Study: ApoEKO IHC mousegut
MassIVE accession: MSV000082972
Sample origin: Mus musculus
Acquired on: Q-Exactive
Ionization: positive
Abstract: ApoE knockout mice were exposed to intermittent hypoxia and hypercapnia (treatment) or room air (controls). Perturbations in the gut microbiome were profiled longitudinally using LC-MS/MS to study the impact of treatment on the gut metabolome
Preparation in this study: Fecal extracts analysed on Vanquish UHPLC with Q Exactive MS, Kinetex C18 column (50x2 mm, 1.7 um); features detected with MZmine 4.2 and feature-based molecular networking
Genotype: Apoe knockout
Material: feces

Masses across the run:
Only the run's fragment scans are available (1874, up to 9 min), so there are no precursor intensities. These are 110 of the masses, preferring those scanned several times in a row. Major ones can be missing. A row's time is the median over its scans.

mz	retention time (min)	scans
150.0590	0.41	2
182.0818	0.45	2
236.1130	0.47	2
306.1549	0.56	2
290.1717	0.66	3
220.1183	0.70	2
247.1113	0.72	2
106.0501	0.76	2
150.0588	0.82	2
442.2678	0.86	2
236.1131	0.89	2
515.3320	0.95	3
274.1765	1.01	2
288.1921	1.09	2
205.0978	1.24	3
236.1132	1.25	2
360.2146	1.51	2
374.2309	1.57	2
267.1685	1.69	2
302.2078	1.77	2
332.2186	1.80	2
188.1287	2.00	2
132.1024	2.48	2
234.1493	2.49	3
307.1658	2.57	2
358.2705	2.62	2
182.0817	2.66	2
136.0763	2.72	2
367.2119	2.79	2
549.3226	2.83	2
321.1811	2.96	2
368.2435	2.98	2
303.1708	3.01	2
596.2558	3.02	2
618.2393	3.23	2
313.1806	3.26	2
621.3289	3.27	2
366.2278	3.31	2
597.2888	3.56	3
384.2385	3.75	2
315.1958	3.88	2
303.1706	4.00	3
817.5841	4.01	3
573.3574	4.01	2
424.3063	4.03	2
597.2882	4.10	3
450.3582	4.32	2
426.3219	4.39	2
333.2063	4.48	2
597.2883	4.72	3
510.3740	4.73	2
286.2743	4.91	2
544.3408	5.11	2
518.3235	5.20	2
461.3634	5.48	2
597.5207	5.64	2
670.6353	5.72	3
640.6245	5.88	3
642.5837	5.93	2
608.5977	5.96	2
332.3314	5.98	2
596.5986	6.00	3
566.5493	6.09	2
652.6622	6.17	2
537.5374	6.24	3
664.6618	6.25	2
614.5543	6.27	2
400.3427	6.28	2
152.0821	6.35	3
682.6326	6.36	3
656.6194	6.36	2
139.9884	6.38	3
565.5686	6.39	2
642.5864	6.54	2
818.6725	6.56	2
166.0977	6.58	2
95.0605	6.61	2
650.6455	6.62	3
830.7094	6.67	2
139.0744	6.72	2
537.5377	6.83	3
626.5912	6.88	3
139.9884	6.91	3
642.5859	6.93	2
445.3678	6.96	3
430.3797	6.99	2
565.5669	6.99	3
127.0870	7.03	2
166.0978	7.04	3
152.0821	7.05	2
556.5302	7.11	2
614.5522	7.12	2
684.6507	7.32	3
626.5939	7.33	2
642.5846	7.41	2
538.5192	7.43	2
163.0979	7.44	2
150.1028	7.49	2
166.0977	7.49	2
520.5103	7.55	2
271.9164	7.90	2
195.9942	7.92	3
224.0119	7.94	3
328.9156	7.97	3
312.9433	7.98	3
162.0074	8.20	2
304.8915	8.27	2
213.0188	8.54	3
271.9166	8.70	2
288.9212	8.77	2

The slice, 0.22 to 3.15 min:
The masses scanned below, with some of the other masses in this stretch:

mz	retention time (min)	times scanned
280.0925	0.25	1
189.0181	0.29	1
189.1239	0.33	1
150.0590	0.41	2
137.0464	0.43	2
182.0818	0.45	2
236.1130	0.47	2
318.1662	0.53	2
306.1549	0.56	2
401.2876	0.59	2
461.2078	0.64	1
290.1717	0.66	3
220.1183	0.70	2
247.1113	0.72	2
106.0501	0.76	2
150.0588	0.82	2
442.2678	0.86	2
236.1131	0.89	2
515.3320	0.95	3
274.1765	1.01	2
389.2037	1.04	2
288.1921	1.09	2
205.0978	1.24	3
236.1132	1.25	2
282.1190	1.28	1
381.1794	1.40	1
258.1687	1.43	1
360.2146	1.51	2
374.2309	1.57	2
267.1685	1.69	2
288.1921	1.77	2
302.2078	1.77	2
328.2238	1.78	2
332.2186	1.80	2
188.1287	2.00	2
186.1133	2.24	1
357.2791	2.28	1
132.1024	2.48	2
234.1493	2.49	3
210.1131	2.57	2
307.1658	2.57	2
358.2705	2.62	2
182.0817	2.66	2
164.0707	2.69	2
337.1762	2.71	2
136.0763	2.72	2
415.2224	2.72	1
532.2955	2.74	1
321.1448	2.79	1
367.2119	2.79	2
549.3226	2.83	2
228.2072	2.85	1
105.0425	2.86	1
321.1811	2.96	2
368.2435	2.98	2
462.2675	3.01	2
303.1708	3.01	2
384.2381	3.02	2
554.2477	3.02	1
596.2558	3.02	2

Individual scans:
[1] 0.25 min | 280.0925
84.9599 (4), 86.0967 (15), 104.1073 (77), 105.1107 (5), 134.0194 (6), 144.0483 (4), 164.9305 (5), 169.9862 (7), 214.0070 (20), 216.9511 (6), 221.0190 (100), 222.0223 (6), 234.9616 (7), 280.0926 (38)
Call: Likely Glycero-3-phosphocholine, C[N+](C)(C)CCOP(=O)([O-])OCC(O)CO (C8H20NO6P, [M+Na]+). Class: Glycerophospholipids. This ion alone may not settle the call.
Fragment ions: m/z 86.0967 C5H12N+ | m/z 104.1073 C5H14NO+ choline | m/z 221.0190 C5H11NaO6P+ (*CCOP(=O)([O-])OCC(O)CO) | m/z 280.0926 C8H20NNaO6P+ precursor

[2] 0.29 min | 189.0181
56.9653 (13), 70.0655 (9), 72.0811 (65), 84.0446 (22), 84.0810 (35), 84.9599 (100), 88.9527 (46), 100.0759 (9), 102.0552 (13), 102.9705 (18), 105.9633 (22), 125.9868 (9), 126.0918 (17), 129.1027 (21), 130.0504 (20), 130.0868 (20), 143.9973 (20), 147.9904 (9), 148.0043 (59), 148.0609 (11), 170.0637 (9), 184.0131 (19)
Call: Probably not a sample metabolite as such: calcium adduct ion, CaC4H9N2O4+.

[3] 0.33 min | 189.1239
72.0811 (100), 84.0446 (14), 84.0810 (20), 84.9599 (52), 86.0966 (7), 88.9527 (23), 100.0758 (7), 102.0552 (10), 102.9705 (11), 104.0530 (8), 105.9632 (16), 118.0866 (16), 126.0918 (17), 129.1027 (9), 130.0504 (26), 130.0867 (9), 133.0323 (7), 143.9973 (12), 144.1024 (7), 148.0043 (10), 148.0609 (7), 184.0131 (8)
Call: Ion C8H17N2O3+, likely [M+H]+ of C8H16N2O3; structure open. Class: Carboxylic acids and derivatives.
Fragment ions: m/z 72.0811 C4H10N+ | m/z 84.0446 C4H6NO+ | m/z 84.0810 C5H10N+ | m/z 86.0966 C5H12N+ | m/z 100.0758 C5H10NO+ (C3H7NO2 lost) | m/z 102.0552 C4H8NO2+ (C4H9NO lost) | m/z 118.0866 C5H12NO2+ (C3H5NO lost) | m/z 126.0918 C7H12NO+ (CH5NO2 lost) | m/z 129.1027 C6H13N2O+ (C2H4O2 lost) | m/z 130.0504 C5H8NO3+ (C3H9N lost) | m/z 130.0867 C6H12NO2+ (C2H5NO lost) | m/z 144.1024 C7H14NO2+ (CH3NO lost)
Ranked candidates for C8H16N2O3 [M+H]+: Ala-Val, CC(N)C(=O)NC(C(=O)O)C(C)C 0.15 | Val-L-Ala, CC(NC(=O)C(N)C(C)C)C(=O)O 0.14 | something else 0.71

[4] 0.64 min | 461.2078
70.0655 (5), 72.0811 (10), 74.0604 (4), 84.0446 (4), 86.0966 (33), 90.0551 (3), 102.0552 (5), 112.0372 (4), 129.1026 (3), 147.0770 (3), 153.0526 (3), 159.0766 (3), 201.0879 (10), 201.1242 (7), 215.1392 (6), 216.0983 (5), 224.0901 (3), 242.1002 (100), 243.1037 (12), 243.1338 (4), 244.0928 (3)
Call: Small ions: 102.0552 C4H8NO2+, 86.0966 C5H12N+, 72.0811 C4H10N+, 70.0655 C4H8N+. Possible markers: 86.0966 (leucine or isoleucine immonium). Formula: undetermined. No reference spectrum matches.

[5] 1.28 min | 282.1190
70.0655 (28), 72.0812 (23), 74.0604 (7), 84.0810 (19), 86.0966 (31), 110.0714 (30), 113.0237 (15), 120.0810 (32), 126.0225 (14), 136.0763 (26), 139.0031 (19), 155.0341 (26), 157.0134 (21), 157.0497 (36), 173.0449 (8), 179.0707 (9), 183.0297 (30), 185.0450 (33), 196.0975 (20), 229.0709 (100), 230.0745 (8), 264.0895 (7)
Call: Ion formula C10H20NO8+; adduct and structure open. A better scan would help confirm this.
Fragment ions: m/z 113.0237 C5H5O3+ | m/z 155.0341 C7H7O4+ | m/z 157.0497 C7H9O4+ | m/z 173.0449 C7H9O5+ | m/z 183.0297 C8H7O5+ | m/z 185.0450 C8H9O5+ | m/z 229.0709 C10H13O6+ (2 H2O + NH3 lost)

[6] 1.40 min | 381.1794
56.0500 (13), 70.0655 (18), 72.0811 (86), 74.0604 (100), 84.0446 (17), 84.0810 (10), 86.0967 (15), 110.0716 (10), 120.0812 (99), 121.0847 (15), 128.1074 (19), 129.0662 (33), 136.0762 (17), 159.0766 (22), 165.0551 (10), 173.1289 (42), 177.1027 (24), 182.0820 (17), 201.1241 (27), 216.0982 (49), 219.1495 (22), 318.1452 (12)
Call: Small ions: 173.1289 C8H17N2O2+, 159.0766 C6H11N2O3+, 136.0762 C8H10NO+, 129.0662 C5H9N2O2+, 128.1074 C7H14NO+, 120.0812 C8H10N+, 110.0716 C5H8N3+, 86.0967 C5H12N+, 84.0810 C5H10N+, 84.0446 C4H6NO+, 74.0604 C3H8NO+, 72.0811 C4H10N+, 70.0655 C4H8N+, 56.0500 C3H6N+. Possible markers: 136.0762 (tyrosine immonium), 120.0812 (phenylalanine immonium), 86.0967 (leucine or isoleucine immonium). Formula: undetermined. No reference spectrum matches.

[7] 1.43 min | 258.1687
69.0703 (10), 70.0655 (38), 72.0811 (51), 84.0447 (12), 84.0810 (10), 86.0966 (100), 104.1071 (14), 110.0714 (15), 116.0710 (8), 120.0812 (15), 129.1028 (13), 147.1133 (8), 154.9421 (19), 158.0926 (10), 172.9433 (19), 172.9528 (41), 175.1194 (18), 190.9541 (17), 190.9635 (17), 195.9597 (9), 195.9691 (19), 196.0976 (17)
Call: Small ions: 116.0710 C5H10NO2+, 110.0714 C5H8N3+, 104.1071 C5H14NO+, 86.0966 C5H12N+, 84.0810 C5H10N+, 84.0447 C4H6NO+, 72.0811 C4H10N+, 70.0655 C4H8N+, 69.0703 C5H9+. Possible markers: 110.0714 (histidine immonium), 86.0966 (leucine or isoleucine immonium), 70.0655 (proline immonium). Formula: undetermined. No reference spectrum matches.

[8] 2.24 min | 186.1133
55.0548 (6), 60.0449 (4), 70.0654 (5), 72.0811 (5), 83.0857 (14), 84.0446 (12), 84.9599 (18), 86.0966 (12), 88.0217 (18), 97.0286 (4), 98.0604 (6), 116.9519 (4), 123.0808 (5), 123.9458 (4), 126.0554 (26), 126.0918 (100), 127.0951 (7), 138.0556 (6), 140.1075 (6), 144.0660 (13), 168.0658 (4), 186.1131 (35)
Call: Ion C9H16NO3+, likely [M+H]+ of C9H15NO3; structure open.
Fragment ions: m/z 55.0548 C4H7+ | m/z 60.0449 C2H6NO+ | m/z 70.0654 C4H8N+ | m/z 72.0811 C4H10N+ | m/z 83.0857 C6H11+ | m/z 84.0446 C4H6NO+ | m/z 86.0966 C5H12N+ | m/z 97.0286 C5H5O2+ (C4H11NO lost) | m/z 98.0604 C5H8NO+ (C4H8O2 lost) | m/z 123.0808 C8H11O+ (CH5NO2 lost) | m/z 126.0554 C6H8NO2+ (C3H8O lost) | m/z 126.0918 C7H12NO+ (C2H4O2 lost) | m/z 138.0556 C7H8NO2+ | m/z 140.1075 C8H14NO+ (CH2O2 lost) | m/z 144.0660 C6H10NO3+ (C3H6 lost) | m/z 186.1131 C9H16NO3+ precursor

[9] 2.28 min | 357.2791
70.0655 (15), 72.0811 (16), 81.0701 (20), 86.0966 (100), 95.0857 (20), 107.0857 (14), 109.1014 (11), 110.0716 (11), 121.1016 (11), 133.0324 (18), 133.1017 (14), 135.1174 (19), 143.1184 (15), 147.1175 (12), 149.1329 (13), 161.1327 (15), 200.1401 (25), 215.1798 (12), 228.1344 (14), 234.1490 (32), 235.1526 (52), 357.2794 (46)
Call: Small ions: 161.1327 C12H17+, 149.1329 C11H17+, 147.1175 C11H15+, 143.1184 C7H15N2O+, 135.1174 C10H15+, 133.1017 C10H13+, 121.1016 C9H13+, 110.0716 C5H8N3+, 109.1014 C8H13+, 107.0857 C8H11+, 95.0857 C7H11+, 86.0966 C5H12N+, 81.0701 C6H9+, 72.0811 C4H10N+, 70.0655 C4H8N+. Possible markers: 86.0966 (leucine or isoleucine immonium). Formula: undetermined. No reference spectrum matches.

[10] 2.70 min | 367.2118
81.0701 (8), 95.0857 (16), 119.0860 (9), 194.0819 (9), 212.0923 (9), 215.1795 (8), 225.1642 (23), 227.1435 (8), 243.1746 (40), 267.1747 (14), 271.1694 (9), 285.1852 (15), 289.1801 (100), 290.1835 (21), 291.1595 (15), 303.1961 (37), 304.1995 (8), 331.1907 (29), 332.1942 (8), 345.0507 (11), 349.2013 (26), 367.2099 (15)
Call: Ion formula C20H31O6+; adduct and structure open.
Fragment ions: m/z 81.0701 C6H9+ | m/z 95.0857 C7H11+ | m/z 119.0860 C9H11+ | m/z 215.1795 C16H23+ | m/z 225.1642 C17H21+ | m/z 243.1746 C17H23O+ | m/z 267.1747 C19H23O+ | m/z 271.1694 C18H23O2+ | m/z 285.1852 C19H25O2+ | m/z 289.1801 C18H25O3+ (C2H6O3 lost) | m/z 291.1595 C17H23O4+ (C3H8O2 lost) | m/z 303.1961 C19H27O3+ (CH2O2 + H2O lost) | m/z 331.1907 C20H27O4+ (2 H2O lost) | m/z 349.2013 C20H29O5+ (H2O lost) | m/z 367.2099 C20H31O6+ precursor

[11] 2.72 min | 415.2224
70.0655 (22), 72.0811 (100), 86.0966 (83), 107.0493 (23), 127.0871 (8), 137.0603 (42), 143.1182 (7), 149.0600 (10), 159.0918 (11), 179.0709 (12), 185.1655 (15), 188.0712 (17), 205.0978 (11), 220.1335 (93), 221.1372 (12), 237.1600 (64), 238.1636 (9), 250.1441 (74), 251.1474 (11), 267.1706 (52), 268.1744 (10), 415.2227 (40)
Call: Ion C23H31N2O5+, likely [M+H]+ of C23H30N2O5; structure open.
Fragment ions: m/z 70.0655 C4H8N+ | m/z 72.0811 C4H10N+ | m/z 86.0966 C5H12N+ | m/z 107.0493 C7H7O+ | m/z 127.0871 C6H11N2O+ | m/z 137.0603 C8H9O2+ | m/z 143.1182 C7H15N2O+ | m/z 149.0600 C9H9O2+ | m/z 159.0918 C10H11N2+ | m/z 179.0709 C10H11O3+ | m/z 185.1655 C10H21N2O+ | m/z 188.0712 C11H10NO2+ | m/z 205.0978 C11H13N2O2+ | m/z 220.1335 C13H18NO2+ | m/z 237.1600 C13H21N2O2+ | m/z 250.1441 C14H20NO3+ | m/z 267.1706 C14H23N2O3+ | m/z 415.2227 C23H31N2O5+ precursor
Ranked candidates for C23H30N2O5 [M+H]+: COc1cc(CCC(=O)NCCCCNC(=O)CCc2ccc(O)cc2)ccc1O (in silico) 0.21 | something else 0.79

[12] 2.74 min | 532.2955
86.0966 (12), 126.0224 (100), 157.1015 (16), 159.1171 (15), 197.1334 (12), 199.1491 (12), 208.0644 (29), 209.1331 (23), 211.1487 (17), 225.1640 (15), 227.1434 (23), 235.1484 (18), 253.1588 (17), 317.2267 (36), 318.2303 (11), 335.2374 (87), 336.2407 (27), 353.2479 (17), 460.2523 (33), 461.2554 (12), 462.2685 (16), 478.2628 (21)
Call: Ion C26H46NO8S+, likely [M+H]+ of C26H45NO8S; structure open. Class: Steroids and steroid derivatives.
Fragment ions: m/z 86.0966 C5H12N+ | m/z 126.0224 C2H8NO3S+ | m/z 157.1015 C12H13+ | m/z 159.1171 C12H15+ | m/z 197.1334 C15H17+ | m/z 199.1491 C15H19+ | m/z 208.0644 C7H14NO4S+ | m/z 209.1331 C16H17+ | m/z 211.1487 C16H19+ | m/z 225.1640 C17H21+ | m/z 227.1434 C16H19O+ | m/z 235.1484 C18H19+ | m/z 253.1588 C18H21O+ | m/z 317.2267 C24H29+ | m/z 335.2374 C24H31O+ | m/z 353.2479 C24H33O2+ | m/z 460.2523 C26H38NO4S+ | m/z 478.2628 C26H40NO5S+ (3 H2O lost)
Ranked candidates for C26H45NO8S [M+H]+: CC(CCC(=O)NCCS(=O)(=O)O)C1CCC2(O)C3C(O)CC4CC(O)CC(O)C4(C)C3CCC12C 0.04 | CC(CCC(=O)NCCS(=O)(=O)O)C1CCC2C3C(O)C(O)C4CC(O)CCC4(C)C3CC(O)C12C (in silico) 0.03 | CC(CCC(=O)NCCS(=O)(=O)O)C1C(O)CC2C3C(O)C(O)C4CC(O)CCC4(C)C3CCC21C (in silico) 0.03 | something else 0.90

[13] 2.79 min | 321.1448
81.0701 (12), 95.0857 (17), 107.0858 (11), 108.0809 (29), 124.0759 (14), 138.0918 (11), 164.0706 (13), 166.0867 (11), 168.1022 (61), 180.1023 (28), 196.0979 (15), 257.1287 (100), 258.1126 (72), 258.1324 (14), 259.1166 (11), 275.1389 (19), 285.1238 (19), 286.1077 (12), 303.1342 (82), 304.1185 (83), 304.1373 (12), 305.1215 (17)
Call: Ion formula C16H21N2O5+; adduct and structure open.
Fragment ions: m/z 81.0701 C6H9+ | m/z 95.0857 C7H11+ | m/z 107.0858 C8H11+ | m/z 108.0809 C7H10N+ | m/z 124.0759 C7H10NO+ | m/z 138.0918 C8H12NO+ | m/z 164.0706 C9H10NO2+ | m/z 166.0867 C9H12NO2+ | m/z 168.1022 C9H14NO2+ | m/z 180.1023 C10H14NO2+ | m/z 196.0979 C10H14NO3+ | m/z 257.1287 C15H17N2O2+ (CH2O2 + H2O lost) | m/z 258.1126 C15H16NO3+ (CH5NO2 lost) | m/z 275.1389 C15H19N2O3+ (CH2O2 lost) | m/z 285.1238 C16H17N2O3+ (2 H2O lost) | m/z 286.1077 C16H16NO4+ (H2O + NH3 lost) | m/z 303.1342 C16H19N2O4+ (H2O lost) | m/z 304.1185 C16H18NO5+ (NH3 lost)

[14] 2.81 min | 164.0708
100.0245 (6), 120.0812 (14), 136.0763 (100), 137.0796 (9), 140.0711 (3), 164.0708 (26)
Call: Ion formula C9H10NO2+; adduct and structure open.
Fragment ions: m/z 120.0812 C8H10N+ (CO2 lost) | m/z 136.0763 C8H10NO+ (CO lost) | m/z 164.0708 C9H10NO2+ precursor

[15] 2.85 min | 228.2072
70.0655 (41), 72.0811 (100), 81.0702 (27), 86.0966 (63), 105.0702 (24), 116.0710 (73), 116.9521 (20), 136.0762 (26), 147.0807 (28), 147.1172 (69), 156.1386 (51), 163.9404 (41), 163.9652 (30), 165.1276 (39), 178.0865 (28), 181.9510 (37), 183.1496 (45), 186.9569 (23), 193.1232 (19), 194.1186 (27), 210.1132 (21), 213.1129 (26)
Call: Ion formula probably C12H26N3O+. This spectrum alone may not be enough to confirm it. Some main peaks are unassigned, so the spectrum may be mixed.

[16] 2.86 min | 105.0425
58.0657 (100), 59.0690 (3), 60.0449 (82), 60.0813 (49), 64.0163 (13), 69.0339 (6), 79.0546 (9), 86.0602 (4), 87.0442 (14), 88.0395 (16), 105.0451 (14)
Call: Ion formula C4H6N2Na+; adduct and structure open. This ion alone may not settle the call.

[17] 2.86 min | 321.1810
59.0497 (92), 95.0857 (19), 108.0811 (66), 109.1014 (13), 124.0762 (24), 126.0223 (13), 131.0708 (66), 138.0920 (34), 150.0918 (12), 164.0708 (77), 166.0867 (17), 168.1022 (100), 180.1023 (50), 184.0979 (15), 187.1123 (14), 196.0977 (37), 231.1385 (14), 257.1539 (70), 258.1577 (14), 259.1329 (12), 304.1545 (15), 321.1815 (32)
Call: Ion formula probably C17H25N2O4+. A better scan would help confirm this.
Fragment ions: m/z 59.0497 C3H7O+ | m/z 95.0857 C7H11+ | m/z 108.0811 C7H10N+ | m/z 109.1014 C8H13+ | m/z 124.0762 C7H10NO+ | m/z 131.0708 C6H11O3+ | m/z 138.0920 C8H12NO+ | m/z 150.0918 C9H12NO+ | m/z 164.0708 C9H10NO2+ | m/z 166.0867 C9H12NO2+ | m/z 168.1022 C9H14NO2+ | m/z 180.1023 C10H14NO2+ | m/z 184.0979 C9H14NO3+ | m/z 187.1123 C13H15O+ | m/z 196.0977 C10H14NO3+ | m/z 231.1385 C15H19O2+ (C2H6N2O2 lost) | m/z 259.1329 C16H19O3+ (CH6N2O lost) | m/z 304.1545 C17H22NO4+ (NH3 lost) | m/z 321.1815 C17H25N2O4+ precursor

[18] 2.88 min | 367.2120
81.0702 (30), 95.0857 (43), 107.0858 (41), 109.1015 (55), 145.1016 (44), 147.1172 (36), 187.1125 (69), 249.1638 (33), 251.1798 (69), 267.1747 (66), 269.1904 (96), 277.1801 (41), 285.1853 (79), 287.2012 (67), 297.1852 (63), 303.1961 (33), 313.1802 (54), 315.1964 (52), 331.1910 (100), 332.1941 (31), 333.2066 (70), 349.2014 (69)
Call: Ion formula C20H31O6+; adduct and structure open.
Fragment ions: m/z 81.0702 C6H9+ | m/z 95.0857 C7H11+ | m/z 107.0858 C8H11+ | m/z 109.1015 C8H13+ | m/z 145.1016 C11H13+ | m/z 147.1172 C11H15+ | m/z 187.1125 C13H15O+ | m/z 249.1638 C19H21+ | m/z 251.1798 C19H23+ | m/z 267.1747 C19H23O+ | m/z 269.1904 C19H25O+ | m/z 277.1801 C17H25O3+ (C3H6O3 lost) | m/z 285.1853 C19H25O2+ | m/z 287.2012 C19H27O2+ (CH4O4 lost) | m/z 303.1961 C19H27O3+ (CH2O2 + H2O lost) | m/z 313.1802 C20H25O3+ (3 H2O lost) | m/z 331.1910 C20H27O4+ (2 H2O lost) | m/z 349.2014 C20H29O5+ (H2O lost)

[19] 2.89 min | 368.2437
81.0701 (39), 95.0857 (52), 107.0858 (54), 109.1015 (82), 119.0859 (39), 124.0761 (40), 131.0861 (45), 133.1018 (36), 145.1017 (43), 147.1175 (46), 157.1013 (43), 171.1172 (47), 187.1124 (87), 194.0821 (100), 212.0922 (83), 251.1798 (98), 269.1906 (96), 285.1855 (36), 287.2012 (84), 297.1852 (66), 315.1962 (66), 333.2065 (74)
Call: Ion formula probably C20H34NO5+.
Fragment ions: m/z 81.0701 C6H9+ | m/z 95.0857 C7H11+ | m/z 107.0858 C8H11+ | m/z 109.1015 C8H13+ | m/z 119.0859 C9H11+ | m/z 124.0761 C7H10NO+ | m/z 131.0861 C10H11+ | m/z 133.1018 C10H13+ | m/z 145.1017 C11H13+ | m/z 147.1175 C11H15+ | m/z 157.1013 C12H13+ | m/z 171.1172 C13H15+ | m/z 187.1124 C13H15O+ | m/z 194.0821 C10H12NO3+ | m/z 212.0922 C10H14NO4+ | m/z 251.1798 C19H23+ | m/z 269.1906 C19H25O+ | m/z 285.1855 C19H25O2+ | m/z 287.2012 C19H27O2+ | m/z 297.1852 C20H25O2+ | m/z 315.1962 C20H27O3+ (2 H2O + NH3 lost) | m/z 333.2065 C20H29O4+ (H2O + NH3 lost)

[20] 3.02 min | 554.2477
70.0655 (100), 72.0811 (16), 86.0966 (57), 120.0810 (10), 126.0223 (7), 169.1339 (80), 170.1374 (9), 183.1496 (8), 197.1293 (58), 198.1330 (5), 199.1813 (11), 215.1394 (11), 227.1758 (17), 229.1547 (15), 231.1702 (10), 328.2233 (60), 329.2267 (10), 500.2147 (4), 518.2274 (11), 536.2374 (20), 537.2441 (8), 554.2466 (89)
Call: Neutral losses: H2O to 536.2374, 2 H2O to 518.2274. Small ions: 169.1339 C9H17N2O+, 120.0810 C8H10N+, 86.0966 C5H12N+, 72.0811 C4H10N+, 70.0655 C4H8N+. Possible markers: 86.0966 (leucine or isoleucine immonium), 70.0655 (proline immonium). Tentative formulas, best first: C27H37N3NaO8+, score 0.43. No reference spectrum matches.

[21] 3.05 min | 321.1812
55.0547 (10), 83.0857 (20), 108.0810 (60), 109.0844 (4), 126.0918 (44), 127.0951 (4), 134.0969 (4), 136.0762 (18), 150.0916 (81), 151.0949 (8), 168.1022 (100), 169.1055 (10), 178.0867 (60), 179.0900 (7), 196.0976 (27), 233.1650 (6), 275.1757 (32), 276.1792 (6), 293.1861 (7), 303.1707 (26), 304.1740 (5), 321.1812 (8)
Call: Ion formula C17H25N2O4+; adduct and structure open.
Fragment ions: m/z 55.0547 C4H7+ | m/z 83.0857 C6H11+ | m/z 108.0810 C7H10N+ | m/z 126.0918 C7H12NO+ | m/z 134.0969 C9H12N+ | m/z 136.0762 C8H10NO+ | m/z 150.0916 C9H12NO+ | m/z 168.1022 C9H14NO2+ | m/z 178.0867 C10H12NO2+ | m/z 196.0976 C10H14NO3+ | m/z 233.1650 C14H21N2O+ (C3H4O3 lost) | m/z 275.1757 C16H23N2O2+ (CH2O2 lost) | m/z 293.1861 C16H25N2O3+ (CO lost) | m/z 303.1707 C17H23N2O3+ (H2O lost) | m/z 321.1812 C17H25N2O4+ precursor

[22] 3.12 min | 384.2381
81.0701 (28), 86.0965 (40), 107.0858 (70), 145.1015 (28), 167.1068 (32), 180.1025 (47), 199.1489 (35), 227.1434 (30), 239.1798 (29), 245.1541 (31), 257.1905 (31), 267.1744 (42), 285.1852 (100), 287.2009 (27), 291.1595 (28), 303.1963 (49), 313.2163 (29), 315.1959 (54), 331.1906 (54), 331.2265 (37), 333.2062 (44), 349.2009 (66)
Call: Ion formula C20H34NO6+; adduct and structure open.
Fragment ions: m/z 81.0701 C6H9+ | m/z 107.0858 C8H11+ | m/z 145.1015 C11H13+ | m/z 167.1068 C10H15O2+ | m/z 180.1025 C10H14NO2+ | m/z 199.1489 C15H19+ | m/z 239.1798 C18H23+ | m/z 257.1905 C18H25O+ | m/z 267.1744 C19H23O+ | m/z 285.1852 C19H25O2+ | m/z 287.2009 C19H27O2+ | m/z 291.1595 C17H23O4+ | m/z 303.1963 C19H27O3+ | m/z 331.1906 C20H27O4+ (2 H2O + NH3 lost) | m/z 349.2009 C20H29O5+ (H2O + NH3 lost)

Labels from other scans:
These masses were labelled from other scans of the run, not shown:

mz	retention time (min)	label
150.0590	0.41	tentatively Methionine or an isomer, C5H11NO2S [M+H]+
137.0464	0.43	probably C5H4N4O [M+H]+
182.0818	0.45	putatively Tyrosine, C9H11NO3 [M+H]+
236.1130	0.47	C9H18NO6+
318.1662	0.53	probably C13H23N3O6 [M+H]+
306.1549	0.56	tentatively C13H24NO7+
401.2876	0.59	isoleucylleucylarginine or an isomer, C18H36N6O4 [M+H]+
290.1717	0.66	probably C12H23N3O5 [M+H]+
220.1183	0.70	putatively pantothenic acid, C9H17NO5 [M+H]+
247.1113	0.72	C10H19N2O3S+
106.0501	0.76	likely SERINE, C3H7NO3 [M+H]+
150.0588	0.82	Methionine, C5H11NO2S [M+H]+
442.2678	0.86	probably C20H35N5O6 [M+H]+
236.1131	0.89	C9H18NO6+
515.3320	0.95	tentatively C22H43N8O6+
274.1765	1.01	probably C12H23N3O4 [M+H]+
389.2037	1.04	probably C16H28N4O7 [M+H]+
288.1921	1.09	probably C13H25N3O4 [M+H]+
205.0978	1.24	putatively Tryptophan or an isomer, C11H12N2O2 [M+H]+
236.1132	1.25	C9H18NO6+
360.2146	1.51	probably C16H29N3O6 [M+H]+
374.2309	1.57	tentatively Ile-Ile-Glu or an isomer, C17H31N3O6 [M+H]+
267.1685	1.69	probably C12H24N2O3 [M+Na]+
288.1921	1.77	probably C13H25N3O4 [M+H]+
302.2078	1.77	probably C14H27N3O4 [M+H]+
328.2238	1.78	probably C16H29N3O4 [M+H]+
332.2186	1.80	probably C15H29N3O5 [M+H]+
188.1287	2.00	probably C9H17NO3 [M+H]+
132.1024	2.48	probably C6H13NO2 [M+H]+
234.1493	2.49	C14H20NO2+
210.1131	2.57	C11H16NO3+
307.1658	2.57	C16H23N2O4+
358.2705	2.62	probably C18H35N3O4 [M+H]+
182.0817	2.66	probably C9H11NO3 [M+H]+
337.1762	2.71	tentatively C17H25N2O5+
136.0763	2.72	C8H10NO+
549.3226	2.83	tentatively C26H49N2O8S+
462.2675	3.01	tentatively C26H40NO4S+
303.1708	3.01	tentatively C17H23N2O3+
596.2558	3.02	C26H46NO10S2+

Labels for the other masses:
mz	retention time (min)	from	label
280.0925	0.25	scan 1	likely Glycero-3-phosphocholine, C8H20NO6P [M+Na]+
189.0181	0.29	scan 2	probably a calcium adduct ion
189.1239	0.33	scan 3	probably C8H16N2O3 [M+H]+
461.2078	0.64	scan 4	unlabelled
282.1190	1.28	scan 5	probably C10H20NO8+
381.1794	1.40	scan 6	unlabelled
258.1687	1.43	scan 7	unlabelled
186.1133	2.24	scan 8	probably C9H15NO3 [M+H]+
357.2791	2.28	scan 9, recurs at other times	unlabelled (perhaps background, or a peak's tail)
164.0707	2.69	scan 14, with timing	probably [M+H-H2O]+ of the molecule that gives 182.0817 (C9H11NO3)
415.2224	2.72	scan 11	probably C23H30N2O5 [M+H]+
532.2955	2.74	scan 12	probably C26H45NO8S [M+H]+
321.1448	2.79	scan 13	C16H21N2O5+
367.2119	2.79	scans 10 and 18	C20H31O6+
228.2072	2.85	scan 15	tentatively C12H26N3O+ (the spectrum may be mixed)
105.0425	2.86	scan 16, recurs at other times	probably C4H6N2Na+ (perhaps background, or a peak's tail)
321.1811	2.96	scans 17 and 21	tentatively C17H25N2O4+
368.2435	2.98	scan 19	tentatively C20H34NO5+
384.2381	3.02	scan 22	C20H34NO6+
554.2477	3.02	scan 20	unlabelled

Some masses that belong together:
- At 2.66 min, 2 masses probably come from one molecule, C9H11NO3: 182.0817 [M+H]+ and 164.0707 [M+H-H2O]+.